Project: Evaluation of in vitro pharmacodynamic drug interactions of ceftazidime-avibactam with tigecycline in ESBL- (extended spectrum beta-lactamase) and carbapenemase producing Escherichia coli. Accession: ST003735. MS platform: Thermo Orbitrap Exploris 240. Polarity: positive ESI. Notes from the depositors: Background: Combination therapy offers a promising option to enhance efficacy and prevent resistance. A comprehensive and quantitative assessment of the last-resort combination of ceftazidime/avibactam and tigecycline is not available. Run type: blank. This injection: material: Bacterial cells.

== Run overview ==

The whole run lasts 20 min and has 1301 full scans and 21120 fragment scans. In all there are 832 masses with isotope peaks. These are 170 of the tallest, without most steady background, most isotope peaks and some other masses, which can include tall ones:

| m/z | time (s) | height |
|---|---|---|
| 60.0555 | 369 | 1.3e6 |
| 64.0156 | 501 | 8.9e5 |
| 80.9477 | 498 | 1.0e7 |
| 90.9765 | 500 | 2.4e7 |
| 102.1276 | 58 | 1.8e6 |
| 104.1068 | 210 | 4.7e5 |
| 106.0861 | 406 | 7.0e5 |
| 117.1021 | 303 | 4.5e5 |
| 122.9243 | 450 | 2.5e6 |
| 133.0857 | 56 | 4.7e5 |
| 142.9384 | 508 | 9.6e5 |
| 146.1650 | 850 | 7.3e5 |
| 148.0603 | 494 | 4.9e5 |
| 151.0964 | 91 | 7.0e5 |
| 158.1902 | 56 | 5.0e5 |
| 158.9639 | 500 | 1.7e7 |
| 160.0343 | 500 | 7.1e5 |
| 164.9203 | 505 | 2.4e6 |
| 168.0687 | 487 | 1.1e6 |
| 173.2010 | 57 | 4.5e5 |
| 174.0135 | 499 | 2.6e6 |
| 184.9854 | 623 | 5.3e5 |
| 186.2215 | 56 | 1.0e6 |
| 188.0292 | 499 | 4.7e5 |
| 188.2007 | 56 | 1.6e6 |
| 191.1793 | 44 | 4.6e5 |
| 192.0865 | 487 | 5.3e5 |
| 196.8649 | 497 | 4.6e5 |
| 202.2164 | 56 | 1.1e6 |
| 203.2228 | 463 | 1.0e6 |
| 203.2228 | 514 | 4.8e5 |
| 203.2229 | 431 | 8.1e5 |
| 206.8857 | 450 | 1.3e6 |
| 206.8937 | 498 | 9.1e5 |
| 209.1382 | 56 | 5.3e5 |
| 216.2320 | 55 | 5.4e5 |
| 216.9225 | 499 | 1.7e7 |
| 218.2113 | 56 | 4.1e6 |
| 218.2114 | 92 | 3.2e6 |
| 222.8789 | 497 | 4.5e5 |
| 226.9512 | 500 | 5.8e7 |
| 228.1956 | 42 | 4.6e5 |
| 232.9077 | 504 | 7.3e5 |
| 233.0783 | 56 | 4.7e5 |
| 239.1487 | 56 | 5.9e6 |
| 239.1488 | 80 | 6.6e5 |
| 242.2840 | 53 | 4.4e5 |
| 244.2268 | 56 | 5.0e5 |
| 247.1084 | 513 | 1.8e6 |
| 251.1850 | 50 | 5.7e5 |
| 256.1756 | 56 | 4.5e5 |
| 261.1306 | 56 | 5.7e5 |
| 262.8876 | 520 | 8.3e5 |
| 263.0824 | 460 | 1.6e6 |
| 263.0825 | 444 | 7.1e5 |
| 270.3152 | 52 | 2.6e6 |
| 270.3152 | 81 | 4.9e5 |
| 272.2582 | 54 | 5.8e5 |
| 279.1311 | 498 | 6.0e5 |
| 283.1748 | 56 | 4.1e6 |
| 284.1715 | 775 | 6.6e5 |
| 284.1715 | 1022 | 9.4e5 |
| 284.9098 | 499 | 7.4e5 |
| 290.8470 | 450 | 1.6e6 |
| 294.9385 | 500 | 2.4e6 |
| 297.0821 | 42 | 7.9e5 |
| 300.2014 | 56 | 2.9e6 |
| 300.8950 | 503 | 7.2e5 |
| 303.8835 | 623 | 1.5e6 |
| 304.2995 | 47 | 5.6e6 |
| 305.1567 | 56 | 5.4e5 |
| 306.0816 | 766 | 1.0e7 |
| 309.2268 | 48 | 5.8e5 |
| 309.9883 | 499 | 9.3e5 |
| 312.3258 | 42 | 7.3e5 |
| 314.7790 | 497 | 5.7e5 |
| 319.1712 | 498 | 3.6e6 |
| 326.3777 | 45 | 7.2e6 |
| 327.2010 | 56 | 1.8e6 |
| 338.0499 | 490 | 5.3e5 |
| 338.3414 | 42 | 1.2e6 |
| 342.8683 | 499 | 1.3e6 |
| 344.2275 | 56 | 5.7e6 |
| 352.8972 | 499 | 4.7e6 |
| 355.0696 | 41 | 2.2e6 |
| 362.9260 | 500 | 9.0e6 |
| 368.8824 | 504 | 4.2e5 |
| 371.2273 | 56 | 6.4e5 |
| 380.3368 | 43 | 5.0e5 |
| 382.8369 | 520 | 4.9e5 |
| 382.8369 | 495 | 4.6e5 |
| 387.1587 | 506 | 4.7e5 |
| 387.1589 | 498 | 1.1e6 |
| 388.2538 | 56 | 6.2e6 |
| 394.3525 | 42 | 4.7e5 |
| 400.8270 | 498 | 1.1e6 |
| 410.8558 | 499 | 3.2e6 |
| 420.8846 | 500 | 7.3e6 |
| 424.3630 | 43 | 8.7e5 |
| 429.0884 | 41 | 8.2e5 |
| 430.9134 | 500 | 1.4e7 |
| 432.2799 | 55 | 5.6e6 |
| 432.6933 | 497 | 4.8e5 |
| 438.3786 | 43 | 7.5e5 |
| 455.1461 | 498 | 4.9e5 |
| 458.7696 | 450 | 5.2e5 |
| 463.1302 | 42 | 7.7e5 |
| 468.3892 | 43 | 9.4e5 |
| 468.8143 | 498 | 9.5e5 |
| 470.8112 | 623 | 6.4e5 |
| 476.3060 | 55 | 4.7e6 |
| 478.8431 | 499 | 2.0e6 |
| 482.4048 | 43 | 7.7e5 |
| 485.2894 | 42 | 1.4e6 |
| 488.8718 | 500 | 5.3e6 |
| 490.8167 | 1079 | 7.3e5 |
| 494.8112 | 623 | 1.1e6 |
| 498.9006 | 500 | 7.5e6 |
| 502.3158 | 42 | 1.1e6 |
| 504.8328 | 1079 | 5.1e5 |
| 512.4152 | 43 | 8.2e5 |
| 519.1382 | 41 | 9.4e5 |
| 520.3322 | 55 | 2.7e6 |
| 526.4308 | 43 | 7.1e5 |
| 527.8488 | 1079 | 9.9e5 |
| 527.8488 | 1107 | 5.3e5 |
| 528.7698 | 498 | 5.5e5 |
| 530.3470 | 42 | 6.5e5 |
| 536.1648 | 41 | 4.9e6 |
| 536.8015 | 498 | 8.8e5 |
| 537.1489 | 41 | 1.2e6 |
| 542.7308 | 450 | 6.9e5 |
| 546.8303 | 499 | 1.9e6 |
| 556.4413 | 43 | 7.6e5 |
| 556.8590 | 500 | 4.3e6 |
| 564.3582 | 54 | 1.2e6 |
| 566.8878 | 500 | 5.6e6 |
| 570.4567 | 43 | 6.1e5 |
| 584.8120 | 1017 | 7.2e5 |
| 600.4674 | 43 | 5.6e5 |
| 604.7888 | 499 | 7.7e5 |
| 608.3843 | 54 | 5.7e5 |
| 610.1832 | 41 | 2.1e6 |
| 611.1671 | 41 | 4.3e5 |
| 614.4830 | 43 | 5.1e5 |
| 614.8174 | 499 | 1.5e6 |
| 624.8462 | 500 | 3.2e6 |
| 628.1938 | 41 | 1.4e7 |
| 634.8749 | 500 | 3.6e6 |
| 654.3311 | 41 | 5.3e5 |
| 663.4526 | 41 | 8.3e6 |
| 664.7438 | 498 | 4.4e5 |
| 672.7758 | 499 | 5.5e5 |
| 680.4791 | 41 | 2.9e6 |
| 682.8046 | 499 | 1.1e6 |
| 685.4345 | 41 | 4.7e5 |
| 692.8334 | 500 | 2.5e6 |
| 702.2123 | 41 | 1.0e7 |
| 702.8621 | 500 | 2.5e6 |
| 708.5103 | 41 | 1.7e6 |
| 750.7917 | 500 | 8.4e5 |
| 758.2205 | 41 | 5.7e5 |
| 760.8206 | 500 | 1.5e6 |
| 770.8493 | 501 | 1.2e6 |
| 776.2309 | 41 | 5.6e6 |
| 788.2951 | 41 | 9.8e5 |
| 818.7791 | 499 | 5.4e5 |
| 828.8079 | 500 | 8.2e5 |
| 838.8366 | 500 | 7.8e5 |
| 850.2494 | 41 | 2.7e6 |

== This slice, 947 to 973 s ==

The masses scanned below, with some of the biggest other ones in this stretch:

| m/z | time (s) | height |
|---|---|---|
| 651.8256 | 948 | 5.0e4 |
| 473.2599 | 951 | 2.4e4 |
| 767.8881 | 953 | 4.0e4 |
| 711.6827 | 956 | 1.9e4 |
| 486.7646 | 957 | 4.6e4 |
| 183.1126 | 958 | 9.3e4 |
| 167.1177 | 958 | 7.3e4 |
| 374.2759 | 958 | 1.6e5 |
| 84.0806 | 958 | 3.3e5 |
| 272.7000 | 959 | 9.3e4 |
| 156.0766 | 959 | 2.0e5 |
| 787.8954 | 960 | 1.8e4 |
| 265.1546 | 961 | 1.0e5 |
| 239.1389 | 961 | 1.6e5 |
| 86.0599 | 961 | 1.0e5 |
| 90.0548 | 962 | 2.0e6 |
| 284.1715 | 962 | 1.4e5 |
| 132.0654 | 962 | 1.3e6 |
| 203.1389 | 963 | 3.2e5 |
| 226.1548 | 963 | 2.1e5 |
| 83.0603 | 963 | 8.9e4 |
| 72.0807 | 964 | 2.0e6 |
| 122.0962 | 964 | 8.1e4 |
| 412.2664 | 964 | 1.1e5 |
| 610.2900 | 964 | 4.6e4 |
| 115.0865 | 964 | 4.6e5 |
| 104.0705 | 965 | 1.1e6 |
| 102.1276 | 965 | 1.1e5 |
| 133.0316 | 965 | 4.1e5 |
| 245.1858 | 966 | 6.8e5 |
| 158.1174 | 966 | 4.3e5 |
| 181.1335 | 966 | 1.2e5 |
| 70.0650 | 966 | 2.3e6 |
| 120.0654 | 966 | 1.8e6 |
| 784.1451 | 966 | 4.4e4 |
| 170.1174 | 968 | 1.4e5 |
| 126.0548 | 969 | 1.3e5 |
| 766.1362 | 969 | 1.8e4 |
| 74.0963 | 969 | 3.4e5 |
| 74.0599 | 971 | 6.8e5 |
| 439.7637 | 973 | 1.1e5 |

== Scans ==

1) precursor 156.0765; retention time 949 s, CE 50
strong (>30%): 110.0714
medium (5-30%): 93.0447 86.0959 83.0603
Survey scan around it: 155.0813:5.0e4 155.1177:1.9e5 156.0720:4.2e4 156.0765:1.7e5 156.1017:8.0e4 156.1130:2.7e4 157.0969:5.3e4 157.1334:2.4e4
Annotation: [M+H]+ of C6H9N3O2, probably histidine, NC(Cc1c[nH]cn1)C(=O)O. Likely class: Carboxylic acids and derivatives.
Peak formulas, by exact mass:
- 110.0714 C5H8N3+ histidine immonium
- 93.0447 C5H5N2+ (CH5NO2 lost)
- 83.0603 C4H7N2+ from *Cc1c[nH]cn1
Ranked candidates for C6H9N3O2 [M+H]+:
- histidine, NC(Cc1c[nH]cn1)C(=O)O: 72%
- [2-amino-2-(1H-imidazol-5-yl)ethyl] formate, NC(COC=O)c1cnc[nH]1: 5%
- other: 23%

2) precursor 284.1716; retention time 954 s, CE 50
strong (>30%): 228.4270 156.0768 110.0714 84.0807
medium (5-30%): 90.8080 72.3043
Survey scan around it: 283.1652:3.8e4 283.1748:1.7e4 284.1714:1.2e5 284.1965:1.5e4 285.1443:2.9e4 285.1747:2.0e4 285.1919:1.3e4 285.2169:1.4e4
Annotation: [M+H]+ of C12H21N5O3; probably lysylhistidine, NCCCCC(N)C(=O)NC(Cc1cnc[nH]1)C(=O)O or a near isomer.
Peak formulas, by exact mass:
- 156.0768 C6H10N3O2+ (C6H12N2O lost)
- 110.0714 C5H8N3+ (C7H14N2O3 lost)
- 84.0807 C5H10N+

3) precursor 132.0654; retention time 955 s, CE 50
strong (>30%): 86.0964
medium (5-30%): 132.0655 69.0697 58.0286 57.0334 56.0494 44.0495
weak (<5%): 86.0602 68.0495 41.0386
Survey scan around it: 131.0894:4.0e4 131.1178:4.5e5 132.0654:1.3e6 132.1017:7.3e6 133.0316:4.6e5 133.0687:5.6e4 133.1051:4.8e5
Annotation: Ion formula C5H10NO3+; adduct and structure open. Some main peaks are unassigned, so the spectrum may be mixed. The spectrum may be mixed.

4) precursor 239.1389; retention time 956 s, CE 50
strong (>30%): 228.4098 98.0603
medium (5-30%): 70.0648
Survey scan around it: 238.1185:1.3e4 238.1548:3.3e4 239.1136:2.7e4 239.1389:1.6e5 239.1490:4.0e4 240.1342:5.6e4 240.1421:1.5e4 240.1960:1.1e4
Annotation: Ion formula C12H19N2O3+; adduct and structure open. Some main peaks are unassigned, so the spectrum may be mixed.

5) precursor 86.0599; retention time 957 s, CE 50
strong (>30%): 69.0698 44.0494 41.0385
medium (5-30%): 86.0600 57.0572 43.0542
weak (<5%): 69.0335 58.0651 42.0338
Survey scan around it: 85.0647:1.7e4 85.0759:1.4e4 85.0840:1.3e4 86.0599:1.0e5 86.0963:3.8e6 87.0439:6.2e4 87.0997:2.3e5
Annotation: Likely formula C4H7NO ([M+H]+, ion C4H8NO+). The spectrum may be mixed.
Peak formulas, by exact mass:
- 86.0600 C4H8NO+ (precursor)
- 44.0494 C2H6N+ (C2H2O lost)
- 43.0542 C3H7+ (HNCO lost)
- 42.0338 C2H4N+ (C2H4O lost)
- 41.0385 C3H5+ (CH3NO lost)
Ranked candidates for C4H7NO [M+H]+:
- pyrrolidin-3-one, O=C1CCNC1: 10%
- 2-methylazetidin-3-one, CC1NCC1=O: 3%
- other: 87%

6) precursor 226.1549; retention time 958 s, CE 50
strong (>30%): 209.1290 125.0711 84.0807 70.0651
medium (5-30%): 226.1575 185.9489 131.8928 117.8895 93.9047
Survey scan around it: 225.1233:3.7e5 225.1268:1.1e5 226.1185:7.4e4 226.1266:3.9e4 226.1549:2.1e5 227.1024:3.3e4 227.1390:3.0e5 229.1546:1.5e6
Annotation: Likely formula C11H19N3O2 ([M+H]+, ion C11H20N3O2+). Likely class: Carboxylic acids and derivatives.
Peak formulas, by exact mass:
- 226.1575 C11H20N3O2+ (precursor)
- 209.1290 C11H17N2O2+ (NH3 lost)
- 125.0711 C6H9N2O+ (C5H11NO lost)
- 84.0807 C5H10N+ (C6H10N2O2 lost)
- 70.0651 C4H8N+ (C7H12N2O2 lost)

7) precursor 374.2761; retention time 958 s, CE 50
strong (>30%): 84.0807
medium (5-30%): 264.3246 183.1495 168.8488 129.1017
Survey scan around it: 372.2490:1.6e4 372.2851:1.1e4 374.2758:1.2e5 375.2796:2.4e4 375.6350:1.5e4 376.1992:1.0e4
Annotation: Tentatively lysylvalyllysine, CC(C)C(NC(=O)C(N)CCCCN)C(=O)NC(CCCCN)C(=O)O or a related isomer (C17H35N5O4, [M+H]+). Likely class: Polypeptides. This scan alone may not settle the call.
Peak formulas, by exact mass:
- 183.1495 C10H19N2O+ (C7H17N3O3 lost)
- 129.1017 C6H13N2O+
- 84.0807 C5H10N+

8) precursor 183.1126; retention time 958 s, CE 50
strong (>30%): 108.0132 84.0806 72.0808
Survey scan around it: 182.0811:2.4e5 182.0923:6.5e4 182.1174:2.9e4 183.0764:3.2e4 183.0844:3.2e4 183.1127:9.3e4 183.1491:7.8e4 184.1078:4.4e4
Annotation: Likely formula C9H14N2O2 ([M+H]+, ion C9H15N2O2+). The spectrum may be mixed.
Peak formulas, by exact mass:
- 84.0806 C5H10N+ (C4H5NO2 lost)
- 72.0808 C4H10N+ (C5H5NO2 lost)

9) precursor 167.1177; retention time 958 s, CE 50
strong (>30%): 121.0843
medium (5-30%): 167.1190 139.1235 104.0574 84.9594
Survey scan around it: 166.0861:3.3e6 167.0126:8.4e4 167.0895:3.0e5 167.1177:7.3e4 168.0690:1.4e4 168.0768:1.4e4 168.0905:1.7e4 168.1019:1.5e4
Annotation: Ion formula probably C9H15N2O+. Possibly formed in the source. Some main peaks are unassigned, so the spectrum may be mixed. The spectrum may be mixed.

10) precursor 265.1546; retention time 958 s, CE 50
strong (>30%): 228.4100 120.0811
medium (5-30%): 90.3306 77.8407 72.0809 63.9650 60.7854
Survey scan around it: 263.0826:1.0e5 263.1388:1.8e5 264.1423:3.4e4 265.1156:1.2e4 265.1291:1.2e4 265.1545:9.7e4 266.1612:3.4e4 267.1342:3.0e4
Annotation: Likely formula C14H20N2O3 ([M+H]+, ion C14H21N2O3+). This scan alone may not settle the call.
Peak formulas, by exact mass:
- 120.0811 C8H10N+ (C6H11NO3 lost)
- 72.0809 C4H10N+ (C10H11NO3 lost)

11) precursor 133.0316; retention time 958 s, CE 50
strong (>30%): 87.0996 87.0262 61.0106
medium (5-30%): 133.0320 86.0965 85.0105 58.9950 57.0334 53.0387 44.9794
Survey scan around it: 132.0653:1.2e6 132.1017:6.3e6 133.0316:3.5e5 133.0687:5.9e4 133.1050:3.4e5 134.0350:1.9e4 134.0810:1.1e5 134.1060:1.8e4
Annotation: Likely formula C5H8O2S ([M+H]+, ion C5H9O2S+). The spectrum may be mixed.
Peak formulas, by exact mass:
- 133.0320 C5H9O2S+ (precursor)
- 87.0262 C4H7S+ (CH2O2 lost)
- 85.0105 C4H5S+ (CH4O2 lost)
- 61.0106 C2H5S+ (C3H4O2 lost)
- 58.9950 C2H3S+ (C3H6O2 lost)
- 57.0334 C3H5O+ (C2H4OS lost)
- 53.0387 C4H5+ (CH4O2S lost)
- 44.9794 CHS+ (C4H8O2 lost)
Ranked candidates for C5H8O2S [M+H]+:
- 3-methylsulfanyloxolan-2-one, CSC1CCOC1=O: 19%
- other: 81%

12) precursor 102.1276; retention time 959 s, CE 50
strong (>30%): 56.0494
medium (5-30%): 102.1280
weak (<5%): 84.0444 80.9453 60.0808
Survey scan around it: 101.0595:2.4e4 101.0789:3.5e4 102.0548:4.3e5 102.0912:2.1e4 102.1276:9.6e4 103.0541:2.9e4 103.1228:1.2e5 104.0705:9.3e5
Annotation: Ion formula C6H16N+; adduct and structure open. The spectrum may be mixed.

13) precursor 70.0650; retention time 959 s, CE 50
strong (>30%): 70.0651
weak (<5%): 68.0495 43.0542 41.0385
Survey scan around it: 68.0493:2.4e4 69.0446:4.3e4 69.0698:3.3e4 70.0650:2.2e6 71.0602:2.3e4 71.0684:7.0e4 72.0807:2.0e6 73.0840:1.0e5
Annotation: Ion formula C4H8N+; adduct and structure open. Possibly formed in the source.
Peak formulas, by exact mass:
- 70.0651 C4H8N+ (precursor)
- 43.0542 C3H7+ (HCN lost)
- 41.0385 C3H5+ (CH3N lost)

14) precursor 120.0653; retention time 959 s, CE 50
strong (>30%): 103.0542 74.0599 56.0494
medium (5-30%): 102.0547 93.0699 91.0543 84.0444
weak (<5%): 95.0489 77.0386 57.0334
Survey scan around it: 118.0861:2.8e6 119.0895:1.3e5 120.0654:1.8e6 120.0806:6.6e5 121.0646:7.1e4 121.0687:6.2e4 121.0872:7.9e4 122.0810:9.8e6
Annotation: Ion formula C4H10NO3+; adduct and structure open.
Peak formulas, by exact mass:
- 102.0547 C4H8NO2+ (H2O lost)
- 84.0444 C4H6NO+ (2 H2O lost)
- 74.0599 C3H8NO+ (CH2O2 lost)
- 56.0494 C3H6N+ (CH2O2 + H2O lost)

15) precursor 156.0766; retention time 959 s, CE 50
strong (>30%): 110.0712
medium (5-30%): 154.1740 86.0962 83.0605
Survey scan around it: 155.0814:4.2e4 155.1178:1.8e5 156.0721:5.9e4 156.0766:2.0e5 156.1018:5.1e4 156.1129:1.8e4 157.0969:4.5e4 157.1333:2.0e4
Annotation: Likely formula C6H9N3O2 ([M+H]+, ion C6H10N3O2+).
Peak formulas, by exact mass:
- 110.0712 C5H8N3+ (CH2O2 lost)
- 83.0605 C4H7N2+ (C2H3NO2 lost)
Ranked candidates for C6H9N3O2 [M+H]+:
- histidine, NC(Cc1c[nH]cn1)C(=O)O: 26%
- other: 74%

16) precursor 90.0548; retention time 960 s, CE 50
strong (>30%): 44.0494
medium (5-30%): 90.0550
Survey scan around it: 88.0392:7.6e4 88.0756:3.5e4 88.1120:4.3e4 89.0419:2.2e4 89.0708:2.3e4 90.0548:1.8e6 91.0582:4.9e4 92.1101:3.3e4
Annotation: [M+H]+ of C3H7NO2; best candidate, uncertain: Alanine, CC(N)C(=O)O.
Peak formulas, by exact mass:
- 90.0550 C3H8NO2+ (precursor)
- 44.0494 C2H6N+ (CH2O2 lost)
Ranked candidates for C3H7NO2 [M+H]+:
- Alanine, CC(N)C(=O)O: 51%
- Sarcosine, CNCC(=O)O: 13%
- other: 36%

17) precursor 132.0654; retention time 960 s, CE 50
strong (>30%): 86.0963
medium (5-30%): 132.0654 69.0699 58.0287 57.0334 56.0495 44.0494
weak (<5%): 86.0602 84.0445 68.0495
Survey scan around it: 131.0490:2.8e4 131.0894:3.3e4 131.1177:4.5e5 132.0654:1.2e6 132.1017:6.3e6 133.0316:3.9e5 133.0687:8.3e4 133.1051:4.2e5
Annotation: Ion formula C5H10NO3+; adduct and structure open. Some main peaks are unassigned, so the spectrum may be mixed. The spectrum may be mixed.

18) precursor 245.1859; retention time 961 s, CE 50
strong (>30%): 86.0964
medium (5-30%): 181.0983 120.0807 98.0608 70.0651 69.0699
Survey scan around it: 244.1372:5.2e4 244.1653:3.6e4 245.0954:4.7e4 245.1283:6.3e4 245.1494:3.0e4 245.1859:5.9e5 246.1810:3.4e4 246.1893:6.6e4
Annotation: Tentatively H-Leu-Ile-OH, CCC(C)C(NC(=O)C(N)CC(C)C)C(=O)O or a related isomer (C12H24N2O3, [M+H]+).
Peak formulas, by exact mass:
- 120.0807 C8H10N+
- 98.0608 C5H8NO+ (C7H17NO2 lost)
- 86.0964 C5H12N+ (C7H13NO3 lost)
- 70.0651 C4H8N+ (C8H17NO3 lost)
- 69.0699 C5H9+ (C7H16N2O3 lost)

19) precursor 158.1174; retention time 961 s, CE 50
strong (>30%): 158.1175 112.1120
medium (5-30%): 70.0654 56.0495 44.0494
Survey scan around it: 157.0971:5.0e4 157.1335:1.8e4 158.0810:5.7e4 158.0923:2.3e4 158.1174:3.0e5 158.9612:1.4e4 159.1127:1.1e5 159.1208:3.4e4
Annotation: Likely formula C8H15NO2 ([M+H]+, ion C8H16NO2+). Likely class: Carboxylic acids and derivatives.
Peak formulas, by exact mass:
- 158.1175 C8H16NO2+ (precursor)
- 112.1120 C7H14N+ (CH2O2 lost)
- 70.0654 C4H8N+ (C4H8O2 lost)
- 56.0495 C3H6N+ (C5H10O2 lost)
- 44.0494 C2H6N+ (C6H10O2 lost)

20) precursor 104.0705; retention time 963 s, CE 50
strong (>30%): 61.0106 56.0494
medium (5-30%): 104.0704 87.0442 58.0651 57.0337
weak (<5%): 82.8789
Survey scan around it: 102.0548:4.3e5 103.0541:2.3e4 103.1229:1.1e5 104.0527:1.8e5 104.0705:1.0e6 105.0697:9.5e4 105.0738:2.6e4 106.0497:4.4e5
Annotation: Likely formula C4H9NO2 ([M+H]+, ion C4H10NO2+).
Peak formulas, by exact mass:
- 104.0704 C4H10NO2+ (precursor)
- 87.0442 C4H7O2+ (NH3 lost)
- 58.0651 C3H8N+ (CH2O2 lost)
- 57.0337 C3H5O+ (CH5NO lost)
- 56.0494 C3H6N+ (CH4O2 lost)
Ranked candidates for C4H9NO2 [M+H]+:
- (3-aminooxetan-3-yl)methanol, NC1(CO)COC1: 11%
- other: 89%

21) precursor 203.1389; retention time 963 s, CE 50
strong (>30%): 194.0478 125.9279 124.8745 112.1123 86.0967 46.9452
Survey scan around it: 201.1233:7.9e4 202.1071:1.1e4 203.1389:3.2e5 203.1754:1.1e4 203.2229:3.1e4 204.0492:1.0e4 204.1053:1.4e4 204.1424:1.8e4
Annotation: Ion formula C9H19N2O3+; adduct and structure open. This scan alone may not settle the call. Some main peaks are unassigned, so the spectrum may be mixed.

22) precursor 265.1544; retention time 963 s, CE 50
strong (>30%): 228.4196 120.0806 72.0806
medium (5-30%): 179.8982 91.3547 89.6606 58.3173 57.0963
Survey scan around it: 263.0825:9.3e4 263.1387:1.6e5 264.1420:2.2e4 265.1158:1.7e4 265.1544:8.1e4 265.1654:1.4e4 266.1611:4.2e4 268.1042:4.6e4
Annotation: Ion formula probably C14H21N2O3+. Some main peaks are unassigned, so the spectrum may be mixed.

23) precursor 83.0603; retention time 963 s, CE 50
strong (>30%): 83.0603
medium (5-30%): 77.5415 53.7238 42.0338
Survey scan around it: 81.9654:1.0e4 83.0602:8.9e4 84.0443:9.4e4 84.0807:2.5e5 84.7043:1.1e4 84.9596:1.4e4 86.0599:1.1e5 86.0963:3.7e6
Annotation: Ion formula C4H7N2+; adduct and structure open. Possibly formed in the source.
Peak formulas, by exact mass:
- 83.0603 C4H7N2+ (precursor)
- 42.0338 C2H4N+ (C2H3N lost)

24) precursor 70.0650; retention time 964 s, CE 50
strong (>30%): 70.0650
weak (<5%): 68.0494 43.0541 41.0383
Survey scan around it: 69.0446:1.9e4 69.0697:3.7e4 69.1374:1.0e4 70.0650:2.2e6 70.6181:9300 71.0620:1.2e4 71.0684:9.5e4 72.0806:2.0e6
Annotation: Ion formula C4H8N+; adduct and structure open. Possibly formed in the source.
Peak formulas, by exact mass:
- 70.0650 C4H8N+ (precursor)
- 43.0541 C3H7+ (HCN lost)
- 41.0383 C3H5+ (CH3N lost)

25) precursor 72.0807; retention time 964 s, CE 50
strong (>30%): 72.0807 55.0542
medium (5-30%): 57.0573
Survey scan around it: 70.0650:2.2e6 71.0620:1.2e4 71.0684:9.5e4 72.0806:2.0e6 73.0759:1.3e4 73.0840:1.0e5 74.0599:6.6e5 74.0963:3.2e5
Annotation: Ion formula C4H10N+; adduct and structure open. Possibly formed in the source.
Peak formulas, by exact mass:
- 72.0807 C4H10N+ (precursor)
- 55.0542 C4H7+ (NH3 lost)

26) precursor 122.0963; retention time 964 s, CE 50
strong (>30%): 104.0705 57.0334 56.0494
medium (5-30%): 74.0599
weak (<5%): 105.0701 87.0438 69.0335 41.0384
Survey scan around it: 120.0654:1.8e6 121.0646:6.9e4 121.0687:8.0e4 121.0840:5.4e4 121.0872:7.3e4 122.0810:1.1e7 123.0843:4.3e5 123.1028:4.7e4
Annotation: Ion formula C8H12N+; adduct and structure open. The spectrum may be mixed.

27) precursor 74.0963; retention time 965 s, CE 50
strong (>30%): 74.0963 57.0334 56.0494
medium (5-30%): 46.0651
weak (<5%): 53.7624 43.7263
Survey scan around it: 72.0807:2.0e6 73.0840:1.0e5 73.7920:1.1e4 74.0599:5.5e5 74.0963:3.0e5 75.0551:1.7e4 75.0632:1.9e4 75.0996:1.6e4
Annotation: Likely formula C4H11N ([M+H]+, ion C4H12N+). The spectrum may be mixed.

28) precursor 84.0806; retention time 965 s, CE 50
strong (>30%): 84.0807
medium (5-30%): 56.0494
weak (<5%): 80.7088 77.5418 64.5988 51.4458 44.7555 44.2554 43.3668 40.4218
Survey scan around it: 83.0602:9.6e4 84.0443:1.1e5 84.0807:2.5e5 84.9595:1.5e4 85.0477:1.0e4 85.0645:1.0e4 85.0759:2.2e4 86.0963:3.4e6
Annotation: Ion formula C5H10N+; adduct and structure open. This scan alone may not settle the call.
Peak formulas, by exact mass:
- 84.0807 C5H10N+ (precursor)
- 56.0494 C3H6N+ (C2H4 lost)

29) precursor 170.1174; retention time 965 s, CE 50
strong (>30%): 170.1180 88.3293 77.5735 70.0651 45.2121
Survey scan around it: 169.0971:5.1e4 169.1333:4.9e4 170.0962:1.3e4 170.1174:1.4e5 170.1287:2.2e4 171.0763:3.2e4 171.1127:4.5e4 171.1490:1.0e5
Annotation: Ion formula C9H16NO2+; adduct and structure open. This scan alone may not settle the call.

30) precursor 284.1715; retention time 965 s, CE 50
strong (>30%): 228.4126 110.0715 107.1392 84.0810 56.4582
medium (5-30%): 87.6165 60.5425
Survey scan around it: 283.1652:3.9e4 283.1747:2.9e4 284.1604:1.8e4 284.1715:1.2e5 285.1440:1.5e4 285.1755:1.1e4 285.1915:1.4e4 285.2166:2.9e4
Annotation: Ion formula probably C12H22N5O3+.
Peak formulas, by exact mass:
- 110.0715 C5H8N3+ (C7H14N2O3 lost)
- 84.0810 C5H10N+
Ranked candidates for C12H21N5O3 [M+H]+:
- Histidinyl-Lysine, NCCCCC(NC(=O)C(N)Cc1c[nH]cn1)C(=O)O: 21%
- lysylhistidine, NCCCCC(N)C(=O)NC(Cc1cnc[nH]1)C(=O)O: 9%
- other: 70%

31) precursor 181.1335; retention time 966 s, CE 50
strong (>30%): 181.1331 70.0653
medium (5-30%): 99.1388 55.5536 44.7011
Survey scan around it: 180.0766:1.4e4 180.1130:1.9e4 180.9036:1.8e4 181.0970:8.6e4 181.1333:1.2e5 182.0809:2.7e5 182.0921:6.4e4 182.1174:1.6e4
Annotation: Ion formula C10H17N2O+; adduct and structure open. This scan alone may not settle the call.
Peak formulas, by exact mass:
- 181.1331 C10H17N2O+ (precursor)
- 70.0653 C4H8N+ (C6H9NO lost)

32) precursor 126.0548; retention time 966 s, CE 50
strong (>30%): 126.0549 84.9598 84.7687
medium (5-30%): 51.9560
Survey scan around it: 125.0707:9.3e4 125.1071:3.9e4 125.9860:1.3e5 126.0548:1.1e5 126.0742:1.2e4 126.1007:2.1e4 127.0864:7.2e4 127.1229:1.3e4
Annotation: Ion formula C6H8NO2+; adduct and structure open. This scan alone may not settle the call. Some main peaks are unassigned, so the spectrum may be mixed. The spectrum may be mixed.

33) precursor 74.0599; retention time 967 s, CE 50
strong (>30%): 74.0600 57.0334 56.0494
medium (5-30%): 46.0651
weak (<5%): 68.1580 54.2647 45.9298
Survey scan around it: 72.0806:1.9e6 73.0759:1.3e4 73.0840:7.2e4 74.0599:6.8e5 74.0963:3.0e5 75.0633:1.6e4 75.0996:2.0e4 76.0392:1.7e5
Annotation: Likely formula C3H7NO ([M+H]+, ion C3H8NO+).
Peak formulas, by exact mass:
- 74.0600 C3H8NO+ (precursor)
- 57.0334 C3H5O+ (NH3 lost)
- 56.0494 C3H6N+ (H2O lost)
- 46.0651 C2H8N+ (CO lost)
Ranked candidates for C3H7NO [M+H]+:
- Aminoacetone, CC(=O)CN: 39%
- Propanamide, CCC(N)=O: 9%
- 2-aminoprop-2-en-1-ol, C=C(N)CO: 3%
- other: 49%

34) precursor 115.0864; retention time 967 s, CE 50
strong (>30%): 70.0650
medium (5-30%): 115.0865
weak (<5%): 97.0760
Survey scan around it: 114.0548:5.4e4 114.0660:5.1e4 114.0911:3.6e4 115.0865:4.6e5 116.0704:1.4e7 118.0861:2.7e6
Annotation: Ion formula C5H11N2O+; adduct and structure open. Likely class: Carboxylic acids and derivatives.
Peak formulas, by exact mass:
- 115.0865 C5H11N2O+ (precursor)
- 70.0650 C4H8N+ (CH3NO lost)
Ranked candidates:
- 3-aminopiperidin-2-one, NC1CCCNC1=O as [M+H]+: 27%
- Ornithine, NCCCC(N)C(=O)O as [M+H-H2O]+: 27%
- prolinamide, NC(=O)C1CCCN1 as [M+H]+: 7%
- other: 39%

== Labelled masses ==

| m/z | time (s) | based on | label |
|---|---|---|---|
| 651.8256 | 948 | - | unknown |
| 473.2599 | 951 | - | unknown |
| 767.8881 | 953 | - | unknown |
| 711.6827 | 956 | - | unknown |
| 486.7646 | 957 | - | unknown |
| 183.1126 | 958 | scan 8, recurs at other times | probably C9H14N2O2 [M+H]+ (the spectrum may be mixed) (perhaps background, or a peak's tail) |
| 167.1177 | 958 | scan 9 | tentatively C9H15N2O+ (the spectrum may be mixed) |
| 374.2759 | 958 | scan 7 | tentatively lysylvalyllysine or an isomer, C17H35N5O4 [M+H]+ |
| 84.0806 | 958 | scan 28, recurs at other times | probably C5H10N+ (perhaps background, or a peak's tail) |
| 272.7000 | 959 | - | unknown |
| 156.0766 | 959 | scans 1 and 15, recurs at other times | likely histidine, C6H9N3O2 [M+H]+ (perhaps background, or a peak's tail) |
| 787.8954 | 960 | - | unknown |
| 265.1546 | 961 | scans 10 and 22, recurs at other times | probably C14H20N2O3 [M+H]+ (perhaps background, or a peak's tail) |
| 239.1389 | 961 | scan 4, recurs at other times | probably C12H19N2O3+ (the spectrum may be mixed) (perhaps background, or a peak's tail) |
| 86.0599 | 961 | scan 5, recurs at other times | probably C4H7NO [M+H]+ (the spectrum may be mixed) (perhaps background, or a peak's tail) |
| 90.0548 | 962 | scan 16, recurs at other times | tentatively Alanine, C3H7NO2 [M+H]+ (perhaps background, or a peak's tail) |
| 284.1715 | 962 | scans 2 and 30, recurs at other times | likely lysylhistidine or an isomer, C12H21N5O3 [M+H]+ (perhaps background, or a peak's tail) |
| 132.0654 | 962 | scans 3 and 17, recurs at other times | probably C5H10NO3+ (the spectrum may be mixed) (perhaps background, or a peak's tail) |
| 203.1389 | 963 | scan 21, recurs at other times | probably C9H19N2O3+ (the spectrum may be mixed) (perhaps background, or a peak's tail) |
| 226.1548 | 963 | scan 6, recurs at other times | probably C11H19N3O2 [M+H]+ (perhaps background, or a peak's tail) |
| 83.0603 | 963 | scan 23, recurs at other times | probably C4H7N2+ (perhaps background, or a peak's tail) |
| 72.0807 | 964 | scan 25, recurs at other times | C4H10N+ (perhaps background, or a peak's tail) |
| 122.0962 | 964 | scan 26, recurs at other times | probably C8H12N+ (the spectrum may be mixed) (perhaps background, or a peak's tail) |
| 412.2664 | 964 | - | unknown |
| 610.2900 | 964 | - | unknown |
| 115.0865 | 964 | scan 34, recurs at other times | C5H11N2O+ (perhaps background, or a peak's tail) |
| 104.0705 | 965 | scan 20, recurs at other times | probably C4H9NO2 [M+H]+ (perhaps background, or a peak's tail) |
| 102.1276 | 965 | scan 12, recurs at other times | probably C6H16N+ (the spectrum may be mixed) (perhaps background, or a peak's tail) |
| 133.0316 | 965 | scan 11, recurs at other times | probably C5H8O2S [M+H]+ (the spectrum may be mixed) (perhaps background, or a peak's tail) |
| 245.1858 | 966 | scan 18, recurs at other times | tentatively H-Leu-Ile-OH or an isomer, C12H24N2O3 [M+H]+ (perhaps background, or a peak's tail) |
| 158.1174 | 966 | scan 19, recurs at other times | probably C8H15NO2 [M+H]+ (perhaps background, or a peak's tail) |
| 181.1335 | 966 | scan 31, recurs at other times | probably C10H17N2O+ (perhaps background, or a peak's tail) |
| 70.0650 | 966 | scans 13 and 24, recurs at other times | C4H8N+ (perhaps background, or a peak's tail) |
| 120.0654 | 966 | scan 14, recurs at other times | C4H10NO3+ (perhaps background, or a peak's tail) |
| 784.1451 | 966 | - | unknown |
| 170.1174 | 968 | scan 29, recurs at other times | probably C9H16NO2+ (perhaps background, or a peak's tail) |
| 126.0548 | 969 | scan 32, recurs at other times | probably C6H8NO2+ (the spectrum may be mixed) (perhaps background, or a peak's tail) |
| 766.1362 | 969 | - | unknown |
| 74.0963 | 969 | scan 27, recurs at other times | probably C4H11N [M+H]+ (the spectrum may be mixed) (perhaps background, or a peak's tail) |
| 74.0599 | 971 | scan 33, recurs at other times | probably C3H7NO [M+H]+ (perhaps background, or a peak's tail) |
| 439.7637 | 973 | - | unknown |